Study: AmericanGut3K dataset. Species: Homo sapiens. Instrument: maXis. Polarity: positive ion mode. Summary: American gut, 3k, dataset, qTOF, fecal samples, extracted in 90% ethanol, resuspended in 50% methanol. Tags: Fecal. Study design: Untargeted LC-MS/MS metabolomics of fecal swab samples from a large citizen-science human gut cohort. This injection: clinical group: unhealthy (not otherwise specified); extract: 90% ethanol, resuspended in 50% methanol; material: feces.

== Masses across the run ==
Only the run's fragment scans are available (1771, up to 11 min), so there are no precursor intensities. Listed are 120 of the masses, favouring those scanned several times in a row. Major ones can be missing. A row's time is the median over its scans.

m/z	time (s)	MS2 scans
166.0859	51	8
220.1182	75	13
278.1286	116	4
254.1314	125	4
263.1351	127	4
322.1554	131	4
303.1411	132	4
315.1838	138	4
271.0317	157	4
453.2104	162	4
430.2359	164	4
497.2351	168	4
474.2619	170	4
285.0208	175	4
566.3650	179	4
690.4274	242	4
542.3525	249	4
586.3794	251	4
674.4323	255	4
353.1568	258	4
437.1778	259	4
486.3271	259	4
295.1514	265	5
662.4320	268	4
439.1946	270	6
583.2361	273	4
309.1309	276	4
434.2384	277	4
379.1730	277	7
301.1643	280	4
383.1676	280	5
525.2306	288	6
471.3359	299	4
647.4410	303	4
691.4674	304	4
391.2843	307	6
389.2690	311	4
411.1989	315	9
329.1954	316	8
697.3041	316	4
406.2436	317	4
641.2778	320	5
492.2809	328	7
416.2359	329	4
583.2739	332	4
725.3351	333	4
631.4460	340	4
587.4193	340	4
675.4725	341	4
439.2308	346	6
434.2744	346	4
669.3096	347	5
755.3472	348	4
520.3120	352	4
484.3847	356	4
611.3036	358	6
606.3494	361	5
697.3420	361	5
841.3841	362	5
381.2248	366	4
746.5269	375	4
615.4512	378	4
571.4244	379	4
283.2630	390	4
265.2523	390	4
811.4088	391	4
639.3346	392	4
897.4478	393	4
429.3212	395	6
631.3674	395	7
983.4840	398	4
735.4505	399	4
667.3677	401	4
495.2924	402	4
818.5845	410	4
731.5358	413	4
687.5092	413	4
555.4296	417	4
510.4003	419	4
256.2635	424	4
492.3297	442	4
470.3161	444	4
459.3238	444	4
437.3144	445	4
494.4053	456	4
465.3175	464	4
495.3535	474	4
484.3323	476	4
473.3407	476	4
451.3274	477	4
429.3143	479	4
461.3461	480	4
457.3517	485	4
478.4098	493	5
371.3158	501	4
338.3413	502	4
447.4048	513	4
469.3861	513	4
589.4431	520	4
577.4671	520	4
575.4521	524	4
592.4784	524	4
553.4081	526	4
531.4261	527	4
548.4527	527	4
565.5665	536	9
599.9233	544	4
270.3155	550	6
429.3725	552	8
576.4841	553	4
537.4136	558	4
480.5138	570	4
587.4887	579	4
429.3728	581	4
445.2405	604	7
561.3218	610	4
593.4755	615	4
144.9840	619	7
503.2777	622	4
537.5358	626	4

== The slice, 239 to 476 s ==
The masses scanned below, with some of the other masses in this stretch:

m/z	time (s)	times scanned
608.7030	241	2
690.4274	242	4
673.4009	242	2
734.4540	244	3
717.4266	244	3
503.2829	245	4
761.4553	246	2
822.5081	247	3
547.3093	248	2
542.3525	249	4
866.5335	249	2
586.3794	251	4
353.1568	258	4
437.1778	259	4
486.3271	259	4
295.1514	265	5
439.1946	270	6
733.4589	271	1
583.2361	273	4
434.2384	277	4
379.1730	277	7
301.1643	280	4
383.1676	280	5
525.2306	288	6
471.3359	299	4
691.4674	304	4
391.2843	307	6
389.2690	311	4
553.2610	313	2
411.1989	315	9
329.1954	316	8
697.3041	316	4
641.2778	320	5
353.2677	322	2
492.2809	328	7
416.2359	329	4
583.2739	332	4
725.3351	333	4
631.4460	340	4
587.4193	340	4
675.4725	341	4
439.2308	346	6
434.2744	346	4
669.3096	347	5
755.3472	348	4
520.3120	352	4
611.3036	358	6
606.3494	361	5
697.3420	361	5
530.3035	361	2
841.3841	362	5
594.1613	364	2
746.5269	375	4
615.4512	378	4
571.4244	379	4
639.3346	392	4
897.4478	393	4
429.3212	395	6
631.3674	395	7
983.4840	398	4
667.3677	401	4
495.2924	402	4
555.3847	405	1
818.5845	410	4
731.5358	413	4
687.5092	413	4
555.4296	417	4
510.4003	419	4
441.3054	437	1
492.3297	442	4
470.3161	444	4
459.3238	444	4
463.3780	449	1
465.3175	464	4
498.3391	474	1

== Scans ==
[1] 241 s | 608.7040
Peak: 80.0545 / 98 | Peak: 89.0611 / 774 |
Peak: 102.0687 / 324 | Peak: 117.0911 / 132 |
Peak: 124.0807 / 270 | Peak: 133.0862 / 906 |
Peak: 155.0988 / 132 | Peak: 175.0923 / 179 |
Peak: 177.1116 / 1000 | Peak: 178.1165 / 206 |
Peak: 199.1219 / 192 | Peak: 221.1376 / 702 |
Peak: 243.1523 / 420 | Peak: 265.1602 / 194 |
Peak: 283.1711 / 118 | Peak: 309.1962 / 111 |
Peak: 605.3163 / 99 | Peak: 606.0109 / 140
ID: Low-mass fragments fit 117.0911 C6H13O2+. No formula scored well. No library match.

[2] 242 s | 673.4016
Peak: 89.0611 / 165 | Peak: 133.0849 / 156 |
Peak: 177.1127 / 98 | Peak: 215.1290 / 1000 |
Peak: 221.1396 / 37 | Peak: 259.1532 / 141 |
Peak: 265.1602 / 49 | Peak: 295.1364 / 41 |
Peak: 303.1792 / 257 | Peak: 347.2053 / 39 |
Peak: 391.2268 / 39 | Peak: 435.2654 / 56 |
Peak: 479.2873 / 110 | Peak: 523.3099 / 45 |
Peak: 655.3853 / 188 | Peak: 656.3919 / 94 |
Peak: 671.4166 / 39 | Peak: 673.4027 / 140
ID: Tentative composition C31H61O15+. This scan alone may not settle the call.

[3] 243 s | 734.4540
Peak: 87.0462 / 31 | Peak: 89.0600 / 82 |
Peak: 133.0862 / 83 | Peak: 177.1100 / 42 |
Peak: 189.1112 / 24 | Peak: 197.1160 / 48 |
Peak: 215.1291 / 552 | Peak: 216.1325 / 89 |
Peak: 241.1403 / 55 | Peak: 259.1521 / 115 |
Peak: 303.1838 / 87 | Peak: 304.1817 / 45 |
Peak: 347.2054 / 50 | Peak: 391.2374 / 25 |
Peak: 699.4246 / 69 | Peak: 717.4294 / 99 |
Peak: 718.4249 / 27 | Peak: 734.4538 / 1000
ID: Tentative composition C33H68NO16+. Estimated probability 0.90.
Assigned peaks:
  89.0600: C4H9O2+
  189.1112: C9H17O4+
  197.1160: C11H17O3+
  215.1291: C14H17NO+•
  259.1521: C13H23O5+
  303.1838: C18H25NO3+•
  347.2054: C17H31O7+
  717.4294: C33H65O16+ (loss of NH3)
  718.4249: C32H64NO16+ (loss of CH4)
  734.4538: precursor

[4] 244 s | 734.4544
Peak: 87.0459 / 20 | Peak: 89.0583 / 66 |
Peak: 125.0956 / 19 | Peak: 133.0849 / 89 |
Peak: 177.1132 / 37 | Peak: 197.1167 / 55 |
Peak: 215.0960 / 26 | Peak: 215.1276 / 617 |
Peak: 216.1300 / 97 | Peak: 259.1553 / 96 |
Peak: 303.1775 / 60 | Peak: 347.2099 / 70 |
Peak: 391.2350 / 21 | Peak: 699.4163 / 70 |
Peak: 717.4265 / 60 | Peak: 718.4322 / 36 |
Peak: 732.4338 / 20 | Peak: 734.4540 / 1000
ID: Likely formula C33H64O16 ([M+NH4]+, ion C33H68NO16+). Estimated probability 0.82.
Assigned peaks:
  197.1167: C11H17O3+
  215.1276: C11H19O4+
  259.1553: C16H21NO2+•
  347.2099: C20H29NO4+•
  699.4163: C33H63O15+ (loss of H2O + NH3)
  717.4265: C33H65O16+ (loss of NH3)
  734.4540: precursor

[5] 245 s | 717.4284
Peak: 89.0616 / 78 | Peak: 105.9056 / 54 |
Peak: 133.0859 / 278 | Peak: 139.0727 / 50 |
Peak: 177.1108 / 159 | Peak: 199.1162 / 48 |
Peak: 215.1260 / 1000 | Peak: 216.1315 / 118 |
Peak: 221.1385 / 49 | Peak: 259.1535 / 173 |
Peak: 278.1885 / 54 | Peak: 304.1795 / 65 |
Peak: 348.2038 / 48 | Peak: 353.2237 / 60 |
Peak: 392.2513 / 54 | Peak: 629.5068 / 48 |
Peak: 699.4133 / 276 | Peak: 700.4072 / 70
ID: Elutes with scan 4, and the two masses fit one molecule, C33H64O16, as [M+NH4]+ there and [M+H]+ here. So this ion is probably C33H65O16+.
Ranked candidates for C33H64O16 [M+H]+:
  O=C(O)CCCCCCCC(=O)OCCOCCOCCOCCOCCOCCOCCOCCOCCOCCOCCOCCO (in silico) 19%
  other 81%
Assigned peaks:
  215.1260: C11H19O4+
  221.1385: C10H21O5+
  259.1535: C13H23O5+
  353.2237: C27H29+
  699.4133: C33H63O15+ (loss of H2O)

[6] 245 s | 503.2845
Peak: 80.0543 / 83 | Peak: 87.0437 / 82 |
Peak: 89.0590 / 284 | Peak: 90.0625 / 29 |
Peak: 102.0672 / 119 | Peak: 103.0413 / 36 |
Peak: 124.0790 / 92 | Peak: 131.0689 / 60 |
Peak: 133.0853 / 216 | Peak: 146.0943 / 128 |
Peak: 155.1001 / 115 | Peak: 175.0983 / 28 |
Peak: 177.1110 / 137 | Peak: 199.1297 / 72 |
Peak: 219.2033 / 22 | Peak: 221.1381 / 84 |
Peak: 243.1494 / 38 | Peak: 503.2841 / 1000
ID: Tentative composition C23H44NaO10+. Another ion of the same compound would help confirm this. Estimated probability 0.52.
Assigned peaks:
  87.0437: C4H7O2+
  89.0590: C4H9O2+
  199.1297: C9H20NaO3+
  221.1381: C10H21O5+
  503.2841: precursor

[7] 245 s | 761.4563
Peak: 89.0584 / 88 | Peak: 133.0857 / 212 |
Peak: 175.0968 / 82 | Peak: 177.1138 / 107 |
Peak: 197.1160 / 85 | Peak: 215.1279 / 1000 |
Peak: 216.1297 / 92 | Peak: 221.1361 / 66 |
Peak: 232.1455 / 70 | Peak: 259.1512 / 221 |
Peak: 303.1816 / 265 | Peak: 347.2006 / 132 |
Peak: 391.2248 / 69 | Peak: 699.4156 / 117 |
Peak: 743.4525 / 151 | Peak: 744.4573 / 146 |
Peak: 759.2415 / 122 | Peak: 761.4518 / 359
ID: Likely formula C35H68O17 ([M+H]+, ion C35H69O17+). This scan alone may not settle the call. Estimated probability 0.78.
Ranked candidates for C35H68O17 [M+H]+:
  O=C(O)CCCCCCCC(=O)OCCOCCOCCOCCOCCOCCOCCOCCOCCOCCOCCOCCOCCO (in silico) 13%
  other 87%
Assigned peaks:
  175.0968: C8H15O4+
  197.1160: C11H17O3+
  215.1279: C11H19O4+
  347.2006: C24H27O2+
  391.2248: C26H31O3+
  699.4156: C33H63O15+ (loss of C2H6O2)
  761.4518: precursor

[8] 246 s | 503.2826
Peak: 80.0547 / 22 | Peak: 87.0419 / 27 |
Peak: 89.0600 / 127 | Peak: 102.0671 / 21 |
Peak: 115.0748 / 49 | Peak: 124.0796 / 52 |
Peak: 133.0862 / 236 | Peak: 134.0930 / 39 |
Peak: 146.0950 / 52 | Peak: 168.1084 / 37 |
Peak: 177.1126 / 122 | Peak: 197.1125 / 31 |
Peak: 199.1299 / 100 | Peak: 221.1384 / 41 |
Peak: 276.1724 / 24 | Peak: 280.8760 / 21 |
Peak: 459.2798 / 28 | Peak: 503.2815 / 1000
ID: Tentative composition C23H44NaO10+. Another ion of the same compound would help confirm this. Estimated probability 0.68.
Assigned peaks:
  89.0600: C4H9O2+
  115.0748: C6H11O2+
  199.1299: C9H20NaO3+
  221.1384: C10H21O5+
  276.1724: C17H24O3+•
  503.2815: precursor

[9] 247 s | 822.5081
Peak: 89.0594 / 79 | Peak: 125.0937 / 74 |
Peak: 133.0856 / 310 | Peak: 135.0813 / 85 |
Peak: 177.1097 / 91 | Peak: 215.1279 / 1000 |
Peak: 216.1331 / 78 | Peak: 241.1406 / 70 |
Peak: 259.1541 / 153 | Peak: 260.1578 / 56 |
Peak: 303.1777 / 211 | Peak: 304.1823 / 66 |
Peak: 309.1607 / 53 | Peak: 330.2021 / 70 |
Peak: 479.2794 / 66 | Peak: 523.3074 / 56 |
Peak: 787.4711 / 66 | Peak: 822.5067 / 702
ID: Likely formula C37H72O18 ([M+NH4]+, ion C37H76NO18+). Estimated probability 0.86.
Ranked candidates for C37H72O18 [M+NH4]+:
  O=C(O)CCCCCCCC(=O)OCCOCCOCCOCCOCCOCCOCCOCCOCCOCCOCCOCCOCCOCCO (in silico) 19%
  other 81%
Assigned peaks:
  89.0594: C4H9O2+
  215.1279: C11H19O4+
  259.1541: C13H23O5+
  303.1777: C15H27O6+
  787.4711: C37H71O17+ (loss of H2O + NH3)
  822.5067: precursor

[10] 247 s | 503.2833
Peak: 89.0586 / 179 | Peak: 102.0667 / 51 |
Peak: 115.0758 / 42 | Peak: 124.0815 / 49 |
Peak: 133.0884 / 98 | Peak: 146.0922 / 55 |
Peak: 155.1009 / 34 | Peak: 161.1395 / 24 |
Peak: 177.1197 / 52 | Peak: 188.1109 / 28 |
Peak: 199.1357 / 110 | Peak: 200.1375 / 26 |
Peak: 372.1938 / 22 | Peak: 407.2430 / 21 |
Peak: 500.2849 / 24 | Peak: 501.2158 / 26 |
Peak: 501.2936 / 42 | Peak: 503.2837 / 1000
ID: Tentative composition C23H44NaO10+. Another ion of the same compound would help confirm this.

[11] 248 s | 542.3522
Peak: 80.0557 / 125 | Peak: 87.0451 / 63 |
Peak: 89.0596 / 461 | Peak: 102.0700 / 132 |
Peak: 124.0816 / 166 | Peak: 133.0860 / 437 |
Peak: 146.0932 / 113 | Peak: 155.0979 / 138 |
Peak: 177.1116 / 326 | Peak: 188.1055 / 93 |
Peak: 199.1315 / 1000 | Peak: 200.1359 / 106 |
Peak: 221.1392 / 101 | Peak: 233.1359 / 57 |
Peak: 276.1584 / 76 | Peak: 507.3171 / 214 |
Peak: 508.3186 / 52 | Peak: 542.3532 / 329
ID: Tentative composition C25H52NO11+. This scan alone may not settle the call. Estimated probability 0.78.
Assigned peaks:
  89.0596: C4H9O2+
  188.1055: C12H14NO+
  199.1315: C11H19O3+
  221.1392: C10H21O5+
  276.1584: C16H22NO3+
  507.3171: C25H47O10+ (loss of H2O + NH3)
  542.3532: precursor

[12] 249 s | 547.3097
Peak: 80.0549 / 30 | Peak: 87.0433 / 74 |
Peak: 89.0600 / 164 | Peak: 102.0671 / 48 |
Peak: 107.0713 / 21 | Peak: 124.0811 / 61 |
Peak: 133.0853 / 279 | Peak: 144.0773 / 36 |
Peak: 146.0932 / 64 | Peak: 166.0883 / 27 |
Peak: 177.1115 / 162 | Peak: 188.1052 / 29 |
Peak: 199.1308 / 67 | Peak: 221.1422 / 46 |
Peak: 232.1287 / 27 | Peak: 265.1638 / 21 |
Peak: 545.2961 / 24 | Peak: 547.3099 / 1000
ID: Tentative composition C27H47O11+. This scan alone may not settle the call. Estimated probability 0.57.
Assigned peaks:
  87.0433: C4H7O2+
  89.0600: C4H9O2+
  265.1638: C12H25O6+
  547.3099: precursor

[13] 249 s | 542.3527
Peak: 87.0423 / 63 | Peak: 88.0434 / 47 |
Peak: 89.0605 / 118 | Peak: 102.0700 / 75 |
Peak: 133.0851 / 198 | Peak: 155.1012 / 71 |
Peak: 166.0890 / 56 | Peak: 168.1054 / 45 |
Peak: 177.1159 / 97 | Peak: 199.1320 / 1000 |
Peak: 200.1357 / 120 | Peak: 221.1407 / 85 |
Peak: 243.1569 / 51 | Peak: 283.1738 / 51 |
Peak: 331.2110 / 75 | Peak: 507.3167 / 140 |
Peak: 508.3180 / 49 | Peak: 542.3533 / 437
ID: Tentative composition C25H52NO11+. This scan alone may not settle the call. Estimated probability 0.80.
Assigned peaks:
  89.0605: C4H9O2+
  199.1320: C11H19O3+
  283.1738: C12H27O7+
  507.3167: C25H47O10+ (loss of H2O + NH3)
  542.3533: precursor

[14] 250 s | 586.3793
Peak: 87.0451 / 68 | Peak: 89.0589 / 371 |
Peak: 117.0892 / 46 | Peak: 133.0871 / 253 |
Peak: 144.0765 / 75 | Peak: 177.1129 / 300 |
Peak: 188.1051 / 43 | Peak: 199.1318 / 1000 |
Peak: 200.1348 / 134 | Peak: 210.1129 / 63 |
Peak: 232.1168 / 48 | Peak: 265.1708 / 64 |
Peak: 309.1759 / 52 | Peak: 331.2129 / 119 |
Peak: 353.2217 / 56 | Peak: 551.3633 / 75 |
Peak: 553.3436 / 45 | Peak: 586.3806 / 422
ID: Likely formula C27H52O12 ([M+NH4]+, ion C27H56NO12+). This scan alone may not settle the call. Estimated probability 0.73.
Assigned peaks:
  89.0589: C4H9O2+
  199.1318: C11H19O3+
  210.1129: C11H16NO3+
  232.1168: C10H18NO5+
  586.3806: precursor

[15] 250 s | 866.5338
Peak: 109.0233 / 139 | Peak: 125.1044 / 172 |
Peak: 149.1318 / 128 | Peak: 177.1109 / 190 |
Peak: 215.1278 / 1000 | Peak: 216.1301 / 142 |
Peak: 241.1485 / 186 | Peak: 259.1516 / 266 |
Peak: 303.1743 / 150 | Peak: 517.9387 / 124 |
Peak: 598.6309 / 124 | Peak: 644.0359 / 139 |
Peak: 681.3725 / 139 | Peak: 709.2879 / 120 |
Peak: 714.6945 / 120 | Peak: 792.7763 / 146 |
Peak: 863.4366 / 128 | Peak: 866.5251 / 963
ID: Composition C39H80NO19+; not identified further. This scan alone may not settle the call.

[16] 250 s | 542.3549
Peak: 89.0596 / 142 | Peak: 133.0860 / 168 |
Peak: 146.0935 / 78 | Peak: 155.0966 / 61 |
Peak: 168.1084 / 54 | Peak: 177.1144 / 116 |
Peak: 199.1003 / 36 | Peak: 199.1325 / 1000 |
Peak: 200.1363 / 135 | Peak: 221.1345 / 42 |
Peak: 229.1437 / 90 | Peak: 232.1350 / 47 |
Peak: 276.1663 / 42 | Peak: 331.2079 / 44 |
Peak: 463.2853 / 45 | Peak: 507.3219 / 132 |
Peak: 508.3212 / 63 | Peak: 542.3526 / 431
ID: Tentative composition C25H52NO11+. This scan alone may not settle the call. Estimated probability 0.79.
Assigned peaks:
  89.0596: C4H9O2+
  199.1325: C11H19O3+
  229.1437: C12H21O4+

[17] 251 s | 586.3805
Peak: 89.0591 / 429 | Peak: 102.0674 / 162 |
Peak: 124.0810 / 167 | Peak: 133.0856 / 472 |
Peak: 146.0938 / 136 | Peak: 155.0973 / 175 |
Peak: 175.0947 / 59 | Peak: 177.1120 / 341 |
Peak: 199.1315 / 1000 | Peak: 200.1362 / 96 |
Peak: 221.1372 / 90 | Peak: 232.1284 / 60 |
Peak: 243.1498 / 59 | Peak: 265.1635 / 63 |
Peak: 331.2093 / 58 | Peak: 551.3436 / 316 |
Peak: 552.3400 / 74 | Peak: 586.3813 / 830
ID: Likely formula C27H52O12 ([M+NH4]+, ion C27H56NO12+). This scan alone may not settle the call. Estimated probability 0.75.
Assigned peaks:
  89.0591: C4H9O2+
  199.1315: C11H19O3+
  221.1372: C10H21O5+
  265.1635: C12H25O6+
  551.3436: C27H51O11+ (loss of H2O + NH3)
  552.3400: C26H50NO11+
  586.3813: precursor

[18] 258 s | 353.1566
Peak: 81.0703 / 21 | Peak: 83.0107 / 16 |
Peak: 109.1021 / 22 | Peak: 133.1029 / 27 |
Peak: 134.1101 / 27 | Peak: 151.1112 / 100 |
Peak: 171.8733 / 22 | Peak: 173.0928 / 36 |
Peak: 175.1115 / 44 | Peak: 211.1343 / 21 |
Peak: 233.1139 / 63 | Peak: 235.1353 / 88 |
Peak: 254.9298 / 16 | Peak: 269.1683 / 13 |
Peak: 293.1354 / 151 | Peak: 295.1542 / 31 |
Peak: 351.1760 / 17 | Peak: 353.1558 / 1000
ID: Composition C16H26NaO7+; not identified further. Estimated probability 0.91.
Assigned peaks:
  81.0703: C6H9+
  83.0107: C2H4NaO2+
  151.1112: C10H15O+
  173.0928: C10H14NaO+
  175.1115: C12H15O+
  233.1139: C12H18NaO3+
  293.1354: C14H22NaO5+ (loss of C2H4O2)
  295.1542: C16H23O5+
  353.1558: precursor

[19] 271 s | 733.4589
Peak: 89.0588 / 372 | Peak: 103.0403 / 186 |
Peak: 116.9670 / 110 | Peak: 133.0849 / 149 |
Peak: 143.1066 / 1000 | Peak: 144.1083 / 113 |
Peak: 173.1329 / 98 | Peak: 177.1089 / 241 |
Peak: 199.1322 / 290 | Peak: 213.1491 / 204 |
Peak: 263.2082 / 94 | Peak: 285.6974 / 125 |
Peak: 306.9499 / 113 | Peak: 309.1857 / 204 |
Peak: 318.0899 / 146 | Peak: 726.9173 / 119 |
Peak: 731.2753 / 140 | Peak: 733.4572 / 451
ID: Low-mass fragments fit 173.1329 C13H17+, 143.1066 C8H15O2+, 89.0588 C4H9O2+. No formula scored well. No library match.

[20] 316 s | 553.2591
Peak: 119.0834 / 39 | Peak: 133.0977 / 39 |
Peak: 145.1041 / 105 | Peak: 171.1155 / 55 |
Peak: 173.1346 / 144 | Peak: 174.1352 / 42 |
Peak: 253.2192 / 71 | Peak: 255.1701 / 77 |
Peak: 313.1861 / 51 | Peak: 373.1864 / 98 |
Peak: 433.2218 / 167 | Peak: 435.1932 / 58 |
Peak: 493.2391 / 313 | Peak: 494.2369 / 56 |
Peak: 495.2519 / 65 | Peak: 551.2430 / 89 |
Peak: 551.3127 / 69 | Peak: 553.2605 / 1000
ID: Tentative composition C26H42NaO11+. This scan alone may not settle the call. Estimated probability 0.83.
Assigned peaks:
  171.1155: C13H15+
  255.1701: C16H24NaO+
  313.1861: C13H29O8+
  373.1864: C18H29O8+
  433.2218: C24H33O7+
  493.2391: C24H38NaO9+ (loss of C2H4O2)
  553.2605: precursor

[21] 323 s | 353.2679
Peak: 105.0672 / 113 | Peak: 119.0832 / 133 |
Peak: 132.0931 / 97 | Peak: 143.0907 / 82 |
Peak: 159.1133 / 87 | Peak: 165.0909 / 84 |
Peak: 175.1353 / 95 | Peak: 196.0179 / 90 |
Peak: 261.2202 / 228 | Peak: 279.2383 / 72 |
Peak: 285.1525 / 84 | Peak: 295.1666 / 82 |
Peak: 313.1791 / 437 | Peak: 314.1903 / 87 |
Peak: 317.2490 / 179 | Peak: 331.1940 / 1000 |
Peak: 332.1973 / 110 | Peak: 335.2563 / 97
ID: Tentative composition C21H37O4+. Much of the strong signal is not assigned to this ion.

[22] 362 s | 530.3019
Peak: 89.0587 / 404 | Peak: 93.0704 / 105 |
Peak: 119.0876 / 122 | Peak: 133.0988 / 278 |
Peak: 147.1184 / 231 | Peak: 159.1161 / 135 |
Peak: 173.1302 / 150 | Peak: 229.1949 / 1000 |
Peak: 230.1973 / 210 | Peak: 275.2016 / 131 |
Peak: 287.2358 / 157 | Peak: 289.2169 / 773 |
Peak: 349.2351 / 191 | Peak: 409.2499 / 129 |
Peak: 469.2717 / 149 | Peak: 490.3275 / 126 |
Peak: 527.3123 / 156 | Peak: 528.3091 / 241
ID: Low-mass fragments fit 159.1161 C12H15+, 93.0704 C7H9+, 89.0587 C4H9O2+. No formula scored well. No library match.

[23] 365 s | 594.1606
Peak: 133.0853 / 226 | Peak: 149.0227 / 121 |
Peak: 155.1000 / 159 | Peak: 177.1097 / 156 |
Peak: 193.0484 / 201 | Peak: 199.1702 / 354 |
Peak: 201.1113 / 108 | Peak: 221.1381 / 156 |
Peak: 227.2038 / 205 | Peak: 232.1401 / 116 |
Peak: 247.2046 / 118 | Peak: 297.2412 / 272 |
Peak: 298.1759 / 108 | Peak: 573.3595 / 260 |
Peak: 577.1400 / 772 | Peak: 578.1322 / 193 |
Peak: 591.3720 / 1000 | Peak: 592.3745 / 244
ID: No formula scored well. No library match.

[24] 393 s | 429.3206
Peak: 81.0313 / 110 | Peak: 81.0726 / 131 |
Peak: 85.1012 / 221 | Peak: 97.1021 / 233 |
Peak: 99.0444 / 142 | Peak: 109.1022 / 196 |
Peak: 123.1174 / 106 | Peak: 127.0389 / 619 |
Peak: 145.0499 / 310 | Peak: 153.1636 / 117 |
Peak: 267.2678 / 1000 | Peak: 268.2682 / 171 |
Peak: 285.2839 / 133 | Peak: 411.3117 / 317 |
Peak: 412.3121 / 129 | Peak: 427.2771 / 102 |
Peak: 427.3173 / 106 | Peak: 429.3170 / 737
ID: Composition C24H45O6+; not identified further. Estimated probability 0.98.
Assigned peaks:
  85.1012: C6H13+
  99.0444: C5H7O2+
  123.1174: C9H15+
  127.0389: C6H7O3+
  145.0499: C6H9O4+
  153.1636: C11H21+
  267.2678: C18H35O+
  411.3117: C24H43O5+ (loss of H2O)
  429.3170: precursor

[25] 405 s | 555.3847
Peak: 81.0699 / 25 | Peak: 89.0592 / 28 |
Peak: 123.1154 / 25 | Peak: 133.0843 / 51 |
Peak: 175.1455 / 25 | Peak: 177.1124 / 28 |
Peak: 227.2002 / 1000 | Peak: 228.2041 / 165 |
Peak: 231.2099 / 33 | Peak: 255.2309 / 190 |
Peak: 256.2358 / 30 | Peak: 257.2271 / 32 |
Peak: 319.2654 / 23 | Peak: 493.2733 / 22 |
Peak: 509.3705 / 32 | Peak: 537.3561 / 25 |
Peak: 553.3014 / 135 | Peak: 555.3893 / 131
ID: No formula scored well. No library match.

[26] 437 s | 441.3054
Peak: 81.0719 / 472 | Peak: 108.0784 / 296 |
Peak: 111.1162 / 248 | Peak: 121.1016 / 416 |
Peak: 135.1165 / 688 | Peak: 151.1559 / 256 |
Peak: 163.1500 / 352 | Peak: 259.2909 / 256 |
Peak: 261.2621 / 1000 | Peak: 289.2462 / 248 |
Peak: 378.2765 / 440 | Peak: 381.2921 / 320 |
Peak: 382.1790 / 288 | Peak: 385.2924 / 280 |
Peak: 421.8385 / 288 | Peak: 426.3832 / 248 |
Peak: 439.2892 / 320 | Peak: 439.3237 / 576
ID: Low-mass fragments fit 135.1165 C10H15+, 121.1016 C9H13+, 111.1162 C8H15+. No formula scored well. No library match.

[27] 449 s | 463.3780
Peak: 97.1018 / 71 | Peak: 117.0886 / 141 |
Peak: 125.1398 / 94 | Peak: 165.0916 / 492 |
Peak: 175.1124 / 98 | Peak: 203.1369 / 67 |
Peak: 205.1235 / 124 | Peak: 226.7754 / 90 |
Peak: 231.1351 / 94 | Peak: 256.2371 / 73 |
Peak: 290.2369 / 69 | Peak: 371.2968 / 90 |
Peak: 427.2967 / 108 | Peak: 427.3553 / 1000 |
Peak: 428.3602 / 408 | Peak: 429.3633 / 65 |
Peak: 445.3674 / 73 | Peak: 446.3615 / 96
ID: Composition C29H51O4+; not identified further. Estimated probability 0.92. Likely class: Steroids and steroid derivatives.
Assigned peaks:
  97.1018: C7H13+
  165.0916: C10H13O2+
  175.1124: C12H15O+
  427.3553: C29H47O2+ (loss of 2 H2O)
  445.3674: C29H49O3+ (loss of H2O)

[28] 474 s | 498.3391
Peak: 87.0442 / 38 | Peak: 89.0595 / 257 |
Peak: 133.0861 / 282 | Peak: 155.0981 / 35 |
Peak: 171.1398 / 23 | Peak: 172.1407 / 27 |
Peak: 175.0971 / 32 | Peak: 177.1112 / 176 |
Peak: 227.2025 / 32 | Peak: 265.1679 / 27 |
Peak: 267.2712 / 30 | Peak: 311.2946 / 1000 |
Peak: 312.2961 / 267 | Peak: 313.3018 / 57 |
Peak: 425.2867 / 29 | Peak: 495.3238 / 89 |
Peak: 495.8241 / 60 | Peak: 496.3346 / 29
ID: Low-mass fragments fit 89.0595 C4H9O2+. No formula scored well. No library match.

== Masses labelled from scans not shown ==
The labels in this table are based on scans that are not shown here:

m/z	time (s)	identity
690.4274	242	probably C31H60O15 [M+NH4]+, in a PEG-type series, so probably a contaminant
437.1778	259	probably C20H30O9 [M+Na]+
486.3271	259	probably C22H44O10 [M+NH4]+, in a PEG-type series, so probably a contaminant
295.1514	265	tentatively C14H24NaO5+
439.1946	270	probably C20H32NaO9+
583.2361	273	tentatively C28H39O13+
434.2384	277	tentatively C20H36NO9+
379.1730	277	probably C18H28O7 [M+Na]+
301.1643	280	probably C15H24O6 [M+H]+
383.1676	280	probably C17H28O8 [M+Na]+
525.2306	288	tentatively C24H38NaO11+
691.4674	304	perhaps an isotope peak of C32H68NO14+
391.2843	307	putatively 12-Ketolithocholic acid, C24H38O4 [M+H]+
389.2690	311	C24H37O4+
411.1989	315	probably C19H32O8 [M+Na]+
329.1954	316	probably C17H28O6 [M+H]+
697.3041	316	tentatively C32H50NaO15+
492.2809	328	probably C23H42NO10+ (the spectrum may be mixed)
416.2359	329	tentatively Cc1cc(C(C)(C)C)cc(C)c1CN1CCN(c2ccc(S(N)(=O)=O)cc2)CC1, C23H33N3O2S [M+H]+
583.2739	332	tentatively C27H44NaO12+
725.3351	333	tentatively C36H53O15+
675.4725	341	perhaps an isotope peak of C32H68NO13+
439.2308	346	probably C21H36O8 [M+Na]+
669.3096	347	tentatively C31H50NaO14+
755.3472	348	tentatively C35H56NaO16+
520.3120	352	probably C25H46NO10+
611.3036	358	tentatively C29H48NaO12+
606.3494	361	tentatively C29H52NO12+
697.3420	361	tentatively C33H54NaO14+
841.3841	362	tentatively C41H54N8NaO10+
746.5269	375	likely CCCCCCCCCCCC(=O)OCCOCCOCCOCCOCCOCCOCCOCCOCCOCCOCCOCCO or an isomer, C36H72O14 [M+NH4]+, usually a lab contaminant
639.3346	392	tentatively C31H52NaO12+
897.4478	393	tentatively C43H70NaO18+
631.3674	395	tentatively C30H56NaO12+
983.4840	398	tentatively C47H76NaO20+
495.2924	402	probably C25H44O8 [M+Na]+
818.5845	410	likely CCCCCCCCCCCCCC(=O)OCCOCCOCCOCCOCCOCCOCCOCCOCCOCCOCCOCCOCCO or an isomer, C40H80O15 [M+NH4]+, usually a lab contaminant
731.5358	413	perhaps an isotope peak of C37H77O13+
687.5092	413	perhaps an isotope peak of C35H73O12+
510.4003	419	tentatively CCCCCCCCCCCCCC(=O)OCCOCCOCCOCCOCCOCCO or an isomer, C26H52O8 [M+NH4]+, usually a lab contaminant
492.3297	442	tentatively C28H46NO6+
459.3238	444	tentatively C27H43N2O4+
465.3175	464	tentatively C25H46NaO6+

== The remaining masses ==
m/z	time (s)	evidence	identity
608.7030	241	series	likely an ethoxylated polymer, in a series 44.026 Da apart in neutral mass
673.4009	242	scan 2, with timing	probably [M+H]+ of the molecule that gives 690.4274 (C31H60O15), in a PEG-type series, so probably a contaminant
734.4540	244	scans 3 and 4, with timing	probably [M+NH4]+ of the molecule that gives 717.4266 (C33H64O16), in a PEG-type series, so probably a contaminant
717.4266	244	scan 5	probably C33H64O16 [M+H]+, in a PEG-type series, so probably a contaminant
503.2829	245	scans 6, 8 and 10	tentatively C23H44NaO10+
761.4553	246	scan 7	probably C35H68O17 [M+H]+, in a PEG-type series, so probably a contaminant
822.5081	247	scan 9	probably C37H72O18 [M+NH4]+, in a PEG-type series, so probably a contaminant
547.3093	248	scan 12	tentatively C27H47O11+
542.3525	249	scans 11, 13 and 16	tentatively C25H52NO11+, in a PEG-type series, so probably a contaminant
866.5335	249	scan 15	probably C39H80NO19+, in a PEG-type series, so probably a contaminant
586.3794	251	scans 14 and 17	probably C27H52O12 [M+NH4]+, in a PEG-type series, so probably a contaminant
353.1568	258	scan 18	C16H26NaO7+
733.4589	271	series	likely an ethoxylated polymer, in a series 44.026 Da apart in neutral mass
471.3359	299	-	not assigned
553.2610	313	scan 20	tentatively C26H42NaO11+
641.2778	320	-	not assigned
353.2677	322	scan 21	tentatively C21H37O4+ (the spectrum may be mixed)
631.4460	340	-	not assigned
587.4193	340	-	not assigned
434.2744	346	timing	probably [M+NH4]+ of the molecule that gives 439.2308 (C21H36O8)
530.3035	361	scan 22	not assigned
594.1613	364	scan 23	not assigned
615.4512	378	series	likely an ethoxylated polymer, in a series 44.026 Da apart in neutral mass
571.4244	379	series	likely an ethoxylated polymer, in a series 44.026 Da apart in neutral mass
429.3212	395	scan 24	C24H45O6+
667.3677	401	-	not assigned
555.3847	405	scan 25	not assigned
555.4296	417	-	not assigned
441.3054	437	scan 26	not assigned
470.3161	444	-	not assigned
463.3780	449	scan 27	C29H51O4+
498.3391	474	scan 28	not assigned

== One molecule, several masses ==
- At 242 s, 2 masses probably come from one molecule, C31H60O15, in a PEG-type series, so probably a contaminant: 690.4274 [M+NH4]+ and 673.4009 [M+H]+.
- At 244 s, 2 masses probably come from one molecule, C33H64O16, in a PEG-type series, so probably a contaminant: 717.4266 [M+H]+ and 734.4540 [M+NH4]+.
- At 346 s, 2 masses probably come from one molecule, C21H36O8: 439.2308 [M+Na]+ and 434.2744 [M+NH4]+.